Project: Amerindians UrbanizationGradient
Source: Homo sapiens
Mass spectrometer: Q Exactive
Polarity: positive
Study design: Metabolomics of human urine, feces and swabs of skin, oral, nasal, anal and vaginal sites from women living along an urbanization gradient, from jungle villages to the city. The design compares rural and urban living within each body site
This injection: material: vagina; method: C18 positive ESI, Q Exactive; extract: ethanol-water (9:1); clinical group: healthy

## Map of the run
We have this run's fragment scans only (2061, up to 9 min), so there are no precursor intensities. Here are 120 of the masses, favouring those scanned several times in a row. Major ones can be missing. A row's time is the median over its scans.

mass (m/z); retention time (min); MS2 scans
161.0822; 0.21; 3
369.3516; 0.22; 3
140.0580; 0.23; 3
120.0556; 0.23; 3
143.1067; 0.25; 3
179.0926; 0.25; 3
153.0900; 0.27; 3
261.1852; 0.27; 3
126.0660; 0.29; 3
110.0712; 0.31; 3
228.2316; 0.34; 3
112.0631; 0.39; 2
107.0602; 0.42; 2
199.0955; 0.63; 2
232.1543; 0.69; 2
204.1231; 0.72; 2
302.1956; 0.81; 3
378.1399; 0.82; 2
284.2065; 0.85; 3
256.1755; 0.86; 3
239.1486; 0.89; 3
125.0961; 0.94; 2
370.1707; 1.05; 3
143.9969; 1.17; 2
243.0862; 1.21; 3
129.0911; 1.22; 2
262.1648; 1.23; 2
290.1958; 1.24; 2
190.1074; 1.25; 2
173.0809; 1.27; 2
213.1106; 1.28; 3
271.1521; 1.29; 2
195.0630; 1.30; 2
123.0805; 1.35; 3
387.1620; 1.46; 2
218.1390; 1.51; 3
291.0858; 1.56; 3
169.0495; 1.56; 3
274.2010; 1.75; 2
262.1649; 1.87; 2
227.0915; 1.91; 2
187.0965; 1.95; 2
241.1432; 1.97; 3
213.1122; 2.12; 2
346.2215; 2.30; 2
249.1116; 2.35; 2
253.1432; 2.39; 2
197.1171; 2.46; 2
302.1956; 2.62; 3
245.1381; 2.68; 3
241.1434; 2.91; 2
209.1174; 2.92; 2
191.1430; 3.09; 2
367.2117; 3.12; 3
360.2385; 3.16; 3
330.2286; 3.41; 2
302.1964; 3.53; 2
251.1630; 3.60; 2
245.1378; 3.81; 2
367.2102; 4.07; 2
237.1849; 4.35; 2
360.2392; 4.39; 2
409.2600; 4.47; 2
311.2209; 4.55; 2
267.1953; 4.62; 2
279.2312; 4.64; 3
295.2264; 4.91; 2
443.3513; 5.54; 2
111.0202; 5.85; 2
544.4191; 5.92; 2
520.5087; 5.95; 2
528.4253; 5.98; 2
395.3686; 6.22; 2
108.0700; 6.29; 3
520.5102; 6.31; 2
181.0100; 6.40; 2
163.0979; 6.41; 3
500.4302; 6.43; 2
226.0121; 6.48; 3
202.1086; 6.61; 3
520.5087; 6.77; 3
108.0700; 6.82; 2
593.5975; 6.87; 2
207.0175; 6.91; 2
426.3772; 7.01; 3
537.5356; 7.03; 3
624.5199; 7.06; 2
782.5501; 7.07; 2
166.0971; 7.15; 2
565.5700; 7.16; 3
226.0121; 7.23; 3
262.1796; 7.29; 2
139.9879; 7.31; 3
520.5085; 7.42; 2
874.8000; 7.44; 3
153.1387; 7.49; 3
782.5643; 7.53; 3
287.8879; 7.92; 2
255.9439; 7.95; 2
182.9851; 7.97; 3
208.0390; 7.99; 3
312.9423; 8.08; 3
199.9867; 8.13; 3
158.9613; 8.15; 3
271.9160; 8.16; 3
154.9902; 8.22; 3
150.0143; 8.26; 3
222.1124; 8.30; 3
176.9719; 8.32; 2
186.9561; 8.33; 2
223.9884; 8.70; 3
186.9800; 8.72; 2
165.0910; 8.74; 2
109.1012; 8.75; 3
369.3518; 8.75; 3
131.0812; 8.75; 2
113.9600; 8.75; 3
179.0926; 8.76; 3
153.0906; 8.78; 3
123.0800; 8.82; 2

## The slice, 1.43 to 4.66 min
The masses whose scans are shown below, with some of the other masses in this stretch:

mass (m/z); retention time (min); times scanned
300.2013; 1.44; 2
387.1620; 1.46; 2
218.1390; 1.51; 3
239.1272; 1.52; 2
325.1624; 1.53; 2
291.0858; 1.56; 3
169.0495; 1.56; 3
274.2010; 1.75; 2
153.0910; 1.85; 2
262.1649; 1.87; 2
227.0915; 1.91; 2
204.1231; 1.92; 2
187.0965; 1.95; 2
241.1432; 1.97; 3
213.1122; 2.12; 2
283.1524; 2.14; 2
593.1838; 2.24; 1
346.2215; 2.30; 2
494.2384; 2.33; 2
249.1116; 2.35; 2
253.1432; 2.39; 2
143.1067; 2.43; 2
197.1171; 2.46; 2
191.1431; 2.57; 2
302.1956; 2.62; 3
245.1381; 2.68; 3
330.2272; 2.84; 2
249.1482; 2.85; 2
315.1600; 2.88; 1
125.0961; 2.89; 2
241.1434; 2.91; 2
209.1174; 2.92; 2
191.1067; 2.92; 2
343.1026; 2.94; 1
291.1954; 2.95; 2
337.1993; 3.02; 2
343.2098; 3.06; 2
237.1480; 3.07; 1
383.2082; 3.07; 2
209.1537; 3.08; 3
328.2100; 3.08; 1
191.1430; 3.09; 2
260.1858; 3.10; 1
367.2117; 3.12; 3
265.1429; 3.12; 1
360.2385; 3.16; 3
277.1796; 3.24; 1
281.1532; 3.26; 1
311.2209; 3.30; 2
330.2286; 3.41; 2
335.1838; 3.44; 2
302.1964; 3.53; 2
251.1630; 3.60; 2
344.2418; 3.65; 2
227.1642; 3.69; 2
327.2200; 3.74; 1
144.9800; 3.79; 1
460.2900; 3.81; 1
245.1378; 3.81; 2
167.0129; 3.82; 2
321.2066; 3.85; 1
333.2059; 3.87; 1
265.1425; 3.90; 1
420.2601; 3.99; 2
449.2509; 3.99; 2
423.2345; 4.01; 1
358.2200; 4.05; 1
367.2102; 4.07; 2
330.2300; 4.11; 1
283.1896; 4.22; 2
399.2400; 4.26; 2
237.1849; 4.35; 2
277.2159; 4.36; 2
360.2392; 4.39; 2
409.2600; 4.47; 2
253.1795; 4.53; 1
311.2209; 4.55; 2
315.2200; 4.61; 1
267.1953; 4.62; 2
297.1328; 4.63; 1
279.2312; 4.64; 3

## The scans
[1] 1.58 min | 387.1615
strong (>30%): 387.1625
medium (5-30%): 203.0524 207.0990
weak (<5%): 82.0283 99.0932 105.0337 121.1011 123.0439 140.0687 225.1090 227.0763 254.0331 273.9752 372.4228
Ion C16H28NaO9+, likely [M+Na]+ of C16H28O9; structure open.
Assigned peaks:
387.1625 C16H28NaO9+ (precursor)
227.0763 C7H15O8+
225.1090 C10H18NaO4+
207.0990 C10H16NaO3+
203.0524 C6H12NaO6+
123.0439 C7H7O2+
105.0337 C7H5O+

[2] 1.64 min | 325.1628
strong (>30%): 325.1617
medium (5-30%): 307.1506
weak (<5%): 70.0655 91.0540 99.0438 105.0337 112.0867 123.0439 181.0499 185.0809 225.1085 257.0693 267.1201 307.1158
Ion C15H26NaO6+, likely [M+Na]+ of C15H26O6; structure open.
Assigned peaks:
325.1617 C15H26NaO6+ (precursor)
307.1506 C15H24NaO5+
267.1201 C12H20NaO5+
185.0809 C9H13O4+
123.0439 C7H7O2+
105.0337 C7H5O+
99.0438 C5H7O2+
91.0540 C7H7+

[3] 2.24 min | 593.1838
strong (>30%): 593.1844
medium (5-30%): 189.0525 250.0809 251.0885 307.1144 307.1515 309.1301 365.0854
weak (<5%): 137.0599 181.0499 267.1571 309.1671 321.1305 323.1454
Ion C26H34NaO14+, likely [M+Na]+ of C26H34O14; structure open.
Assigned peaks:
593.1844 C26H34NaO14+ (precursor)
323.1454 C15H24NaO6+
321.1305 C15H22NaO6+
309.1671 C15H26NaO5+
309.1301 C14H22NaO6+
307.1515 C15H24NaO5+
307.1144 C14H20NaO6+
267.1571 C13H24NaO4+
251.0885 C11H16NaO5+
250.0809 C11H15NaO5+•
189.0525 C9H10NaO3+
181.0499 C9H9O4+
137.0599 C8H9O2+
Ranked candidates for C26H34O14 [M+Na]+:
COc1cc(C(=O)OCC2OC(Oc3c(OC)cc(CC(O)CO)cc3OC)C(O)C(O)C2O)cc(OC)c1O (in silico) (0.19)
none of these (0.81)

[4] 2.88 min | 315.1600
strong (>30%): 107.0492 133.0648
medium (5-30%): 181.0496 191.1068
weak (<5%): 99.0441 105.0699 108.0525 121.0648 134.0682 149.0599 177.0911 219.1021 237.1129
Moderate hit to Platyphyllonol, O=C(CCc1ccc(O)cc1)CC(O)CCc1ccc(O)cc1; C19H22O4 as [M+H]+. The formula is firmer than the structure. Class: Phenylpropanoids and polyketides / Diarylheptanoids.
Assigned peaks:
133.0648 C9H9O+
121.0648 C8H9O+
107.0492 C7H7O+
105.0699 C8H9+

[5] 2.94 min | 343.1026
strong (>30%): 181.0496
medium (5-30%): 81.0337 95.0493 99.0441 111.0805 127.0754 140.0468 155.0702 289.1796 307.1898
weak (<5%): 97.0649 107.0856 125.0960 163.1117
The ion is C15H19O9+.
Assigned peaks:
181.0496 C9H9O4+
163.1117 C11H15O+
155.0702 C8H11O3+
127.0754 C7H11O2+
111.0805 C7H11O+
107.0856 C8H11+
99.0441 C5H7O2+
97.0649 C6H9O+
95.0493 C6H7O+
81.0337 C5H5O+

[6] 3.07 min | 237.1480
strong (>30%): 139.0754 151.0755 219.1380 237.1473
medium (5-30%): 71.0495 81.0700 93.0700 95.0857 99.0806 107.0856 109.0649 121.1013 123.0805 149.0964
The ion is C14H21O3+.
Assigned peaks:
237.1473 C14H21O3+ (precursor)
219.1380 C14H19O2+
151.0755 C9H11O2+
149.0964 C10H13O+
139.0754 C8H11O2+
109.0649 C7H9O+
107.0856 C8H11+
99.0806 C6H11O+
95.0857 C7H11+
93.0700 C7H9+
81.0700 C6H9+
71.0495 C4H7O+

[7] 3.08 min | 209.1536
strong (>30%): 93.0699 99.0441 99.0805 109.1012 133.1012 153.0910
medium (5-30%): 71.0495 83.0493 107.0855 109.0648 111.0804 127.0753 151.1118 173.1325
The ion is C13H21O2+.
Assigned peaks:
173.1325 C13H17+
153.0910 C9H13O2+
151.1118 C10H15O+
127.0753 C7H11O2+
111.0804 C7H11O+
109.1012 C8H13+
109.0648 C7H9O+
107.0855 C8H11+
99.0805 C6H11O+
99.0441 C5H7O2+
93.0699 C7H9+
83.0493 C5H7O+
71.0495 C4H7O+

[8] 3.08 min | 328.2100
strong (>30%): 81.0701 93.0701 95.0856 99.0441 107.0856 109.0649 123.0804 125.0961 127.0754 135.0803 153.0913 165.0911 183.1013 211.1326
The ion is C17H30NO5+. Another ion of the same compound would help confirm this.
Assigned peaks:
211.1326 C12H19O3+
183.1013 C10H15O3+
165.0911 C10H13O2+
153.0913 C9H13O2+
135.0803 C9H11O+
127.0754 C7H11O2+
109.0649 C7H9O+
107.0856 C8H11+
99.0441 C5H7O2+
95.0856 C7H11+
93.0701 C7H9+
81.0701 C6H9+

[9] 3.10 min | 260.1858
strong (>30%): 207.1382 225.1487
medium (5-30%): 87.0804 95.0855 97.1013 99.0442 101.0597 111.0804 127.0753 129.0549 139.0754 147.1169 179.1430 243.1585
Ion C13H26NO4+, likely [M+NH4]+ of C13H22O4; structure open.
Assigned peaks:
243.1585 C13H23O4+
225.1487 C13H21O3+
207.1382 C13H19O2+
179.1430 C12H19O+
147.1169 C11H15+
139.0754 C8H11O2+
129.0549 C6H9O3+
127.0753 C7H11O2+
111.0804 C7H11O+
101.0597 C5H9O2+
99.0442 C5H7O2+
97.1013 C7H13+
95.0855 C7H11+
87.0804 C5H11O+

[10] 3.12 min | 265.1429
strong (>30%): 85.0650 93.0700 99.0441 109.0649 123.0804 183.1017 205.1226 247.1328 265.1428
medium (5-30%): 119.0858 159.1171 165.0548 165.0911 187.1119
The ion is C15H21O4+.
Assigned peaks:
265.1428 C15H21O4+ (precursor)
247.1328 C15H19O3+
205.1226 C13H17O2+
187.1119 C13H15O+
183.1017 C10H15O3+
165.0911 C10H13O2+
165.0548 C9H9O3+
159.1171 C12H15+
119.0858 C9H11+
109.0649 C7H9O+
99.0441 C5H7O2+
93.0700 C7H9+
85.0650 C5H9O+

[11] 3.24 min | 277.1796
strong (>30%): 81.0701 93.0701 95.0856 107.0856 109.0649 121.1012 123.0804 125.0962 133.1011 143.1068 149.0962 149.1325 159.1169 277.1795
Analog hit: 2-Methyl-6-methylidene-9-propan-2-yl-11-oxatricyclo[6.2.1.01,5]undecan-8-ol | C=C1CC2(O)OC3(CC2C(C)C)C(C)CCC13 | [M+H-H2O]+ | delta +58.0055 | +C2H2O2. That gives C17H25O3+. The scaffold is a hypothesis.
Assigned peaks:
277.1795 C17H25O3+ (precursor)
159.1169 C12H15+
149.1325 C11H17+
149.0962 C10H13O+
109.0649 C7H9O+
107.0856 C8H11+
95.0856 C7H11+
93.0701 C7H9+
81.0701 C6H9+

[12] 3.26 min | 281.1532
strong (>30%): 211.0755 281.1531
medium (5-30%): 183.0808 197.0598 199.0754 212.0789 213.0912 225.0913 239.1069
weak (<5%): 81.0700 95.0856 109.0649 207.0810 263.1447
The ion is C19H21O2+.
Assigned peaks:
281.1531 C19H21O2+ (precursor)
239.1069 C16H15O2+
225.0913 C15H13O2+
213.0912 C14H13O2+
211.0755 C14H11O2+
199.0754 C13H11O2+
197.0598 C13H9O2+
183.0808 C13H11O+

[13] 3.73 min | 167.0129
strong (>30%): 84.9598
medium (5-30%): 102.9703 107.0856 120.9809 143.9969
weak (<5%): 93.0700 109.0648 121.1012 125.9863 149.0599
Reads as inorganic or metal-containing ion.

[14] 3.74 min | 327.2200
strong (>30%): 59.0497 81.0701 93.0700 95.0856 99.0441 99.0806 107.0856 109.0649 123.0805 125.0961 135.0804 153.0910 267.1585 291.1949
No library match. No confident formula. Small ions: 109.0649 C7H9O+, 107.0856 C8H11+, 99.0806 C6H11O+, 99.0441 C5H7O2+, 95.0856 C7H11+, 93.0700 C7H9+, 81.0701 C6H9+, 59.0497 C3H7O+.

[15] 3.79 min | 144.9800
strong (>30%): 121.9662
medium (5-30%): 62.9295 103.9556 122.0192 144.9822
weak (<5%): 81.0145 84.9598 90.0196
Reads as inorganic or metal-containing ion.

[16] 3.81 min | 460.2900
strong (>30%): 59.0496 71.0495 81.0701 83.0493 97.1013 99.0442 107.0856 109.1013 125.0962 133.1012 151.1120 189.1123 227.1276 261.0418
Ion C23H42NO8+, likely [M+NH4]+ of C23H38O8; structure open.
Assigned peaks:
227.1276 C12H19O4+
189.1123 C9H17O4+
151.1120 C10H15O+
109.1013 C8H13+
107.0856 C8H11+
99.0442 C5H7O2+
97.1013 C7H13+
83.0493 C5H7O+
81.0701 C6H9+
71.0495 C4H7O+
59.0496 C3H7O+

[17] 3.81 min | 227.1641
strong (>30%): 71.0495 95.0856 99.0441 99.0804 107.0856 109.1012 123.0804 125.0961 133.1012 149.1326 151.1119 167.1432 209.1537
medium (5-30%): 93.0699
Ion C13H23O3+, likely [M+H]+ of C13H22O3; structure open.
Assigned peaks:
209.1537 C13H21O2+
167.1432 C11H19O+
151.1119 C10H15O+
149.1326 C11H17+
109.1012 C8H13+
107.0856 C8H11+
99.0804 C6H11O+
99.0441 C5H7O2+
95.0856 C7H11+
93.0699 C7H9+
71.0495 C4H7O+
Ranked candidates for C13H22O3 [M+H]+:
6,6-dimethyl-2,5,10-undecanetrione, CC(=O)CCCC(C)(C)C(=O)CCC(C)=O (0.18)
none of these (0.82)

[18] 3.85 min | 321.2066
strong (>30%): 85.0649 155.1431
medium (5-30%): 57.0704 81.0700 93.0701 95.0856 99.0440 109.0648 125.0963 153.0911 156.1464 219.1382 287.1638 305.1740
Ion C19H29O4+, likely [M+H]+ of C19H28O4; structure open.
Assigned peaks:
305.1740 C18H25O4+
287.1638 C18H23O3+
219.1382 C14H19O2+
155.1431 C10H19O+
153.0911 C9H13O2+
109.0648 C7H9O+
99.0440 C5H7O2+
95.0856 C7H11+
93.0701 C7H9+
85.0649 C5H9O+
81.0700 C6H9+
57.0704 C4H9+

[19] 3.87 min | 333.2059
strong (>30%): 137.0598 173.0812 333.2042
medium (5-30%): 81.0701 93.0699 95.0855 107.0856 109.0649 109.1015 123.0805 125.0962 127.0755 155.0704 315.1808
The ion is C20H29O4+.
Assigned peaks:
333.2042 C20H29O4+ (precursor)
173.0812 C8H13O4+
155.0704 C8H11O3+
137.0598 C8H9O2+
127.0755 C7H11O2+
109.1015 C8H13+
109.0649 C7H9O+
107.0856 C8H11+
95.0855 C7H11+
93.0699 C7H9+
81.0701 C6H9+

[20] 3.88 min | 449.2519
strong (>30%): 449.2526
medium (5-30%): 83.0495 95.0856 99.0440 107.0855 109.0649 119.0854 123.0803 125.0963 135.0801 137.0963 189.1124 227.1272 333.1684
[M+H-H2O]+ of C25H38O8; probably Androsterone glucuronide, CC12CCC3C(CCC4CC(OC5OC(C(=O)O)C(O)C(O)C5O)CCC43C)C1CCC2=O or a near isomer. This scan alone may not settle the call.
Assigned peaks:
449.2526 C25H37O7+ (precursor)
333.1684 C19H25O5+
227.1272 C12H19O4+
189.1124 C9H17O4+
137.0963 C9H13O+
135.0801 C9H11O+
119.0854 C9H11+
109.0649 C7H9O+
107.0855 C8H11+
99.0440 C5H7O2+
95.0856 C7H11+
83.0495 C5H7O+
Ranked candidates for C25H38O8 [M+H-H2O]+:
Androsterone glucuronide, CC12CCC3C(CCC4CC(OC5OC(C(=O)O)C(O)C(O)C5O)CCC43C)C1CCC2=O (0.47)
CC12CCC3C(CCC4CC(OC(=O)C(O)C(O)C(O)C(O)C=O)CCC43C)C1CCC2=O (0.04)
5alpha-dihydrotestosterone 17-O-(beta-glucuronate), CC12CCC(=O)CC1CCC1C2CCC2(C)C(OC3OC(C(=O)O)C(O)C(O)C3O)CCC12 (0.04)
none of these (0.45)

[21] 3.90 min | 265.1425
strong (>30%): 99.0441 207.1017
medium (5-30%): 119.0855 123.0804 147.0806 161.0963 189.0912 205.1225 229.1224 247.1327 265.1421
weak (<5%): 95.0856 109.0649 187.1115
The ion is C15H21O4+.
Assigned peaks:
265.1421 C15H21O4+ (precursor)
247.1327 C15H19O3+
229.1224 C15H17O2+
207.1017 C12H15O3+
205.1225 C13H17O2+
189.0912 C12H13O2+
187.1115 C13H15O+
161.0963 C11H13O+
147.0806 C10H11O+
119.0855 C9H11+
109.0649 C7H9O+
99.0441 C5H7O2+
95.0856 C7H11+

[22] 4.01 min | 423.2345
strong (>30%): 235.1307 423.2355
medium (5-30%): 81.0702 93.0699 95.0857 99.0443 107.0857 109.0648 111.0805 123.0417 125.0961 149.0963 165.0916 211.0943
Ion C21H36NaO7+, likely [M+Na]+ of C21H36O7; structure open.
Assigned peaks:
423.2355 C21H36NaO7+ (precursor)
235.1307 C12H20NaO3+
211.0943 C9H16NaO4+
165.0916 C10H13O2+
149.0963 C10H13O+
123.0417 C5H8NaO2+
111.0805 C7H11O+
109.0648 C7H9O+
107.0857 C8H11+
99.0443 C5H7O2+
95.0857 C7H11+
93.0699 C7H9+
81.0702 C6H9+

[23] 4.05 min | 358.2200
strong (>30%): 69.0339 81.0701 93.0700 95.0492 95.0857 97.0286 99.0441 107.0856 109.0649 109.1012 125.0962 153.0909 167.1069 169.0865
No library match. Formula candidates: C16H33NNaO6+ 0.14. Small ions: 109.1012 C8H13+, 109.0649 C7H9O+, 107.0856 C8H11+, 99.0441 C5H7O2+, 97.0286 C5H5O2+, 95.0857 C7H11+, 95.0492 C6H7O+, 93.0700 C7H9+, 81.0701 C6H9+, 69.0339 C4H5O+.

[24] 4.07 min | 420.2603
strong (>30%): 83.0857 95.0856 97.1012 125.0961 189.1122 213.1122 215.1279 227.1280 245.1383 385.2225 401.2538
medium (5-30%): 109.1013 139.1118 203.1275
Ion formula probably C20H38NO8+.
Assigned peaks:
385.2225 C20H33O7+
245.1383 C12H21O5+
227.1280 C12H19O4+
215.1279 C11H19O4+
213.1122 C11H17O4+
203.1275 C10H19O4+
189.1122 C9H17O4+
139.1118 C9H15O+
109.1013 C8H13+
97.1012 C7H13+
95.0856 C7H11+
83.0857 C6H11+

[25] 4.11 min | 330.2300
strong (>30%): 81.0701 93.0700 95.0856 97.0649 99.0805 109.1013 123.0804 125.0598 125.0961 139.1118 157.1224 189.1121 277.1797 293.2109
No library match. Formula candidates: C16H33N3O2P+ 0.21. Small ions: 139.1118 C9H15O+, 125.0598 C7H9O2+, 109.1013 C8H13+, 99.0805 C6H11O+, 97.0649 C6H9O+, 95.0856 C7H11+, 93.0700 C7H9+, 81.0701 C6H9+.

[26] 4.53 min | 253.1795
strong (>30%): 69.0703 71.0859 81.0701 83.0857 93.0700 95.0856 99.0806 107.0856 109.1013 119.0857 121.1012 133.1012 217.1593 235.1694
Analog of FA 18:3;O; mass difference -42.0470, -C3H6. Likely C15H24O3, observed as [M+H]+. The scaffold is a hypothesis.
Assigned peaks:
235.1694 C15H23O2+
119.0857 C9H11+
109.1013 C8H13+
107.0856 C8H11+
99.0806 C6H11O+
95.0856 C7H11+
93.0700 C7H9+
83.0857 C6H11+
81.0701 C6H9+
71.0859 C5H11+
69.0703 C5H9+

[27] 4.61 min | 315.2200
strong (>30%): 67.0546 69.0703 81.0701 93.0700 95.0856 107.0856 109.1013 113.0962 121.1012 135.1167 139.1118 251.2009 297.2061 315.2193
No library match. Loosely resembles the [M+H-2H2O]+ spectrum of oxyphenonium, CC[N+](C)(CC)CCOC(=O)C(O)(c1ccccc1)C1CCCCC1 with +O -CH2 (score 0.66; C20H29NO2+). No confident formula. Small ions: 139.1118 C9H15O+, 135.1167 C10H15+, 113.0962 C7H13O+, 109.1013 C8H13+, 107.0856 C8H11+, 95.0856 C7H11+, 93.0700 C7H9+, 81.0701 C6H9+, 69.0703 C5H9+, 67.0546 C5H7+.

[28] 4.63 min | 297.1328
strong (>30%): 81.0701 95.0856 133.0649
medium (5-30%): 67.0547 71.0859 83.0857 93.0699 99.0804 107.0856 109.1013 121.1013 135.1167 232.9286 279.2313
Ion C15H21O6+, likely [M+H]+ of C15H20O6; structure open.
Assigned peaks:
135.1167 C10H15+
133.0649 C9H9O+
109.1013 C8H13+
107.0856 C8H11+
99.0804 C6H11O+
95.0856 C7H11+
93.0699 C7H9+
83.0857 C6H11+
81.0701 C6H9+
71.0859 C5H11+
67.0547 C5H7+

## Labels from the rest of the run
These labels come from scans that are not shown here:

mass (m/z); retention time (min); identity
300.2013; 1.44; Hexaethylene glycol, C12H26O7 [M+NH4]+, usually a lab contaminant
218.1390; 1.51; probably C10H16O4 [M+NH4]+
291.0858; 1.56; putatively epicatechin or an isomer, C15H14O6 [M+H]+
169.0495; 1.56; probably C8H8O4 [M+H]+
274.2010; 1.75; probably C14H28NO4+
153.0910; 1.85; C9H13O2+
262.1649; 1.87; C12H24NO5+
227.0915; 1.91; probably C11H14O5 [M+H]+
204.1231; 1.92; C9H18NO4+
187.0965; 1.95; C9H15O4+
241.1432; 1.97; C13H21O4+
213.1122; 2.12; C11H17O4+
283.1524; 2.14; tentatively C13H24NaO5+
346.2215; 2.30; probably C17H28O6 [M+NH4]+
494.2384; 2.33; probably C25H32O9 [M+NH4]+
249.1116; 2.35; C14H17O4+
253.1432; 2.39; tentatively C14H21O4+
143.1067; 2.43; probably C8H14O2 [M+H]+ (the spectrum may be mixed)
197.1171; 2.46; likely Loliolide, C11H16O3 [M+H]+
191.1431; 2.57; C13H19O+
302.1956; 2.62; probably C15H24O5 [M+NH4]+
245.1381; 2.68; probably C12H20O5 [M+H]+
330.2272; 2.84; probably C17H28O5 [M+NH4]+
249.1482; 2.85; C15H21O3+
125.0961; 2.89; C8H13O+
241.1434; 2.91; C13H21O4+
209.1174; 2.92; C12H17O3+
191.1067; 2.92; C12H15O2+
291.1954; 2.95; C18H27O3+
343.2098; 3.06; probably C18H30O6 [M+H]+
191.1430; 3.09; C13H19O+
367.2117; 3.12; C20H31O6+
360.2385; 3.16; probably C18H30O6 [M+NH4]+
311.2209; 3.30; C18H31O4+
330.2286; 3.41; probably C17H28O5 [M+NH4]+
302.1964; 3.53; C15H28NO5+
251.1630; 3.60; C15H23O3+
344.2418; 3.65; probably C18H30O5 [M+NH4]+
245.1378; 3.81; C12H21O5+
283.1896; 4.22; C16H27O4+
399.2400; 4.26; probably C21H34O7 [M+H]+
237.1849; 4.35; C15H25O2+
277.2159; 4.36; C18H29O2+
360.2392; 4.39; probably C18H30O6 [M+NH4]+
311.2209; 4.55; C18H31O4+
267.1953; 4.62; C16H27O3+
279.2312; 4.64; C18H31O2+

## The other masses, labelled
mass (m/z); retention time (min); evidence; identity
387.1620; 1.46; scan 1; probably C16H28O9 [M+Na]+
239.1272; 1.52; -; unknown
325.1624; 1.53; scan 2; probably C15H26O6 [M+Na]+
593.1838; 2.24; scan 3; probably C26H34O14 [M+Na]+
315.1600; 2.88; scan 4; tentatively Platyphyllonol or an isomer, C19H22O4 [M+H]+
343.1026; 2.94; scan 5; C15H19O9+
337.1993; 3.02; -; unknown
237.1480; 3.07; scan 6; C14H21O3+
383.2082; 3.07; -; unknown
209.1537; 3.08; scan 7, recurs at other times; C13H21O2+ (perhaps background, or a peak's tail)
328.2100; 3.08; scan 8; probably C17H30NO5+
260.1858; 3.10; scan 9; probably C13H22O4 [M+NH4]+
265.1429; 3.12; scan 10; C15H21O4+
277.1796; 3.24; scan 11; C17H25O3+
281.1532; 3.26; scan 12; C19H21O2+
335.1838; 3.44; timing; probably [M+Na]+ of the molecule that gives 330.2286 (C17H28O5)
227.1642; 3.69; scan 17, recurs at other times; probably C13H22O3 [M+H]+ (perhaps background, or a peak's tail)
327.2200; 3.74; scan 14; unknown
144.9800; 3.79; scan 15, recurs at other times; probably an inorganic or metal-containing ion (perhaps background, or a peak's tail)
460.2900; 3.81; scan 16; probably C23H38O8 [M+NH4]+
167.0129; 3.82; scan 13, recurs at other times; probably an inorganic or metal-containing ion (perhaps background, or a peak's tail)
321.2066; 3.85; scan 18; probably C19H28O4 [M+H]+
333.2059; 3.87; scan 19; C20H29O4+
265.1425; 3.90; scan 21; C15H21O4+
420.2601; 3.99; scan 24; tentatively C20H38NO8+
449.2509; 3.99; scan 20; likely Androsterone glucuronide or an isomer, C25H38O8 [M+H-H2O]+
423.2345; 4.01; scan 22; probably C21H36O7 [M+Na]+
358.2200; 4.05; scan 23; unknown
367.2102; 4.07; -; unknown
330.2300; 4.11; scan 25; unknown
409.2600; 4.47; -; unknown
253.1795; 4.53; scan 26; probably C15H24O3 [M+H]+
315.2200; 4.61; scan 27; unknown
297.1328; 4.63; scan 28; probably C15H20O6 [M+H]+

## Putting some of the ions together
- At 3.41 min, 2 masses probably come from one molecule, C17H28O5: 330.2286 [M+NH4]+ and 335.1838 [M+Na]+.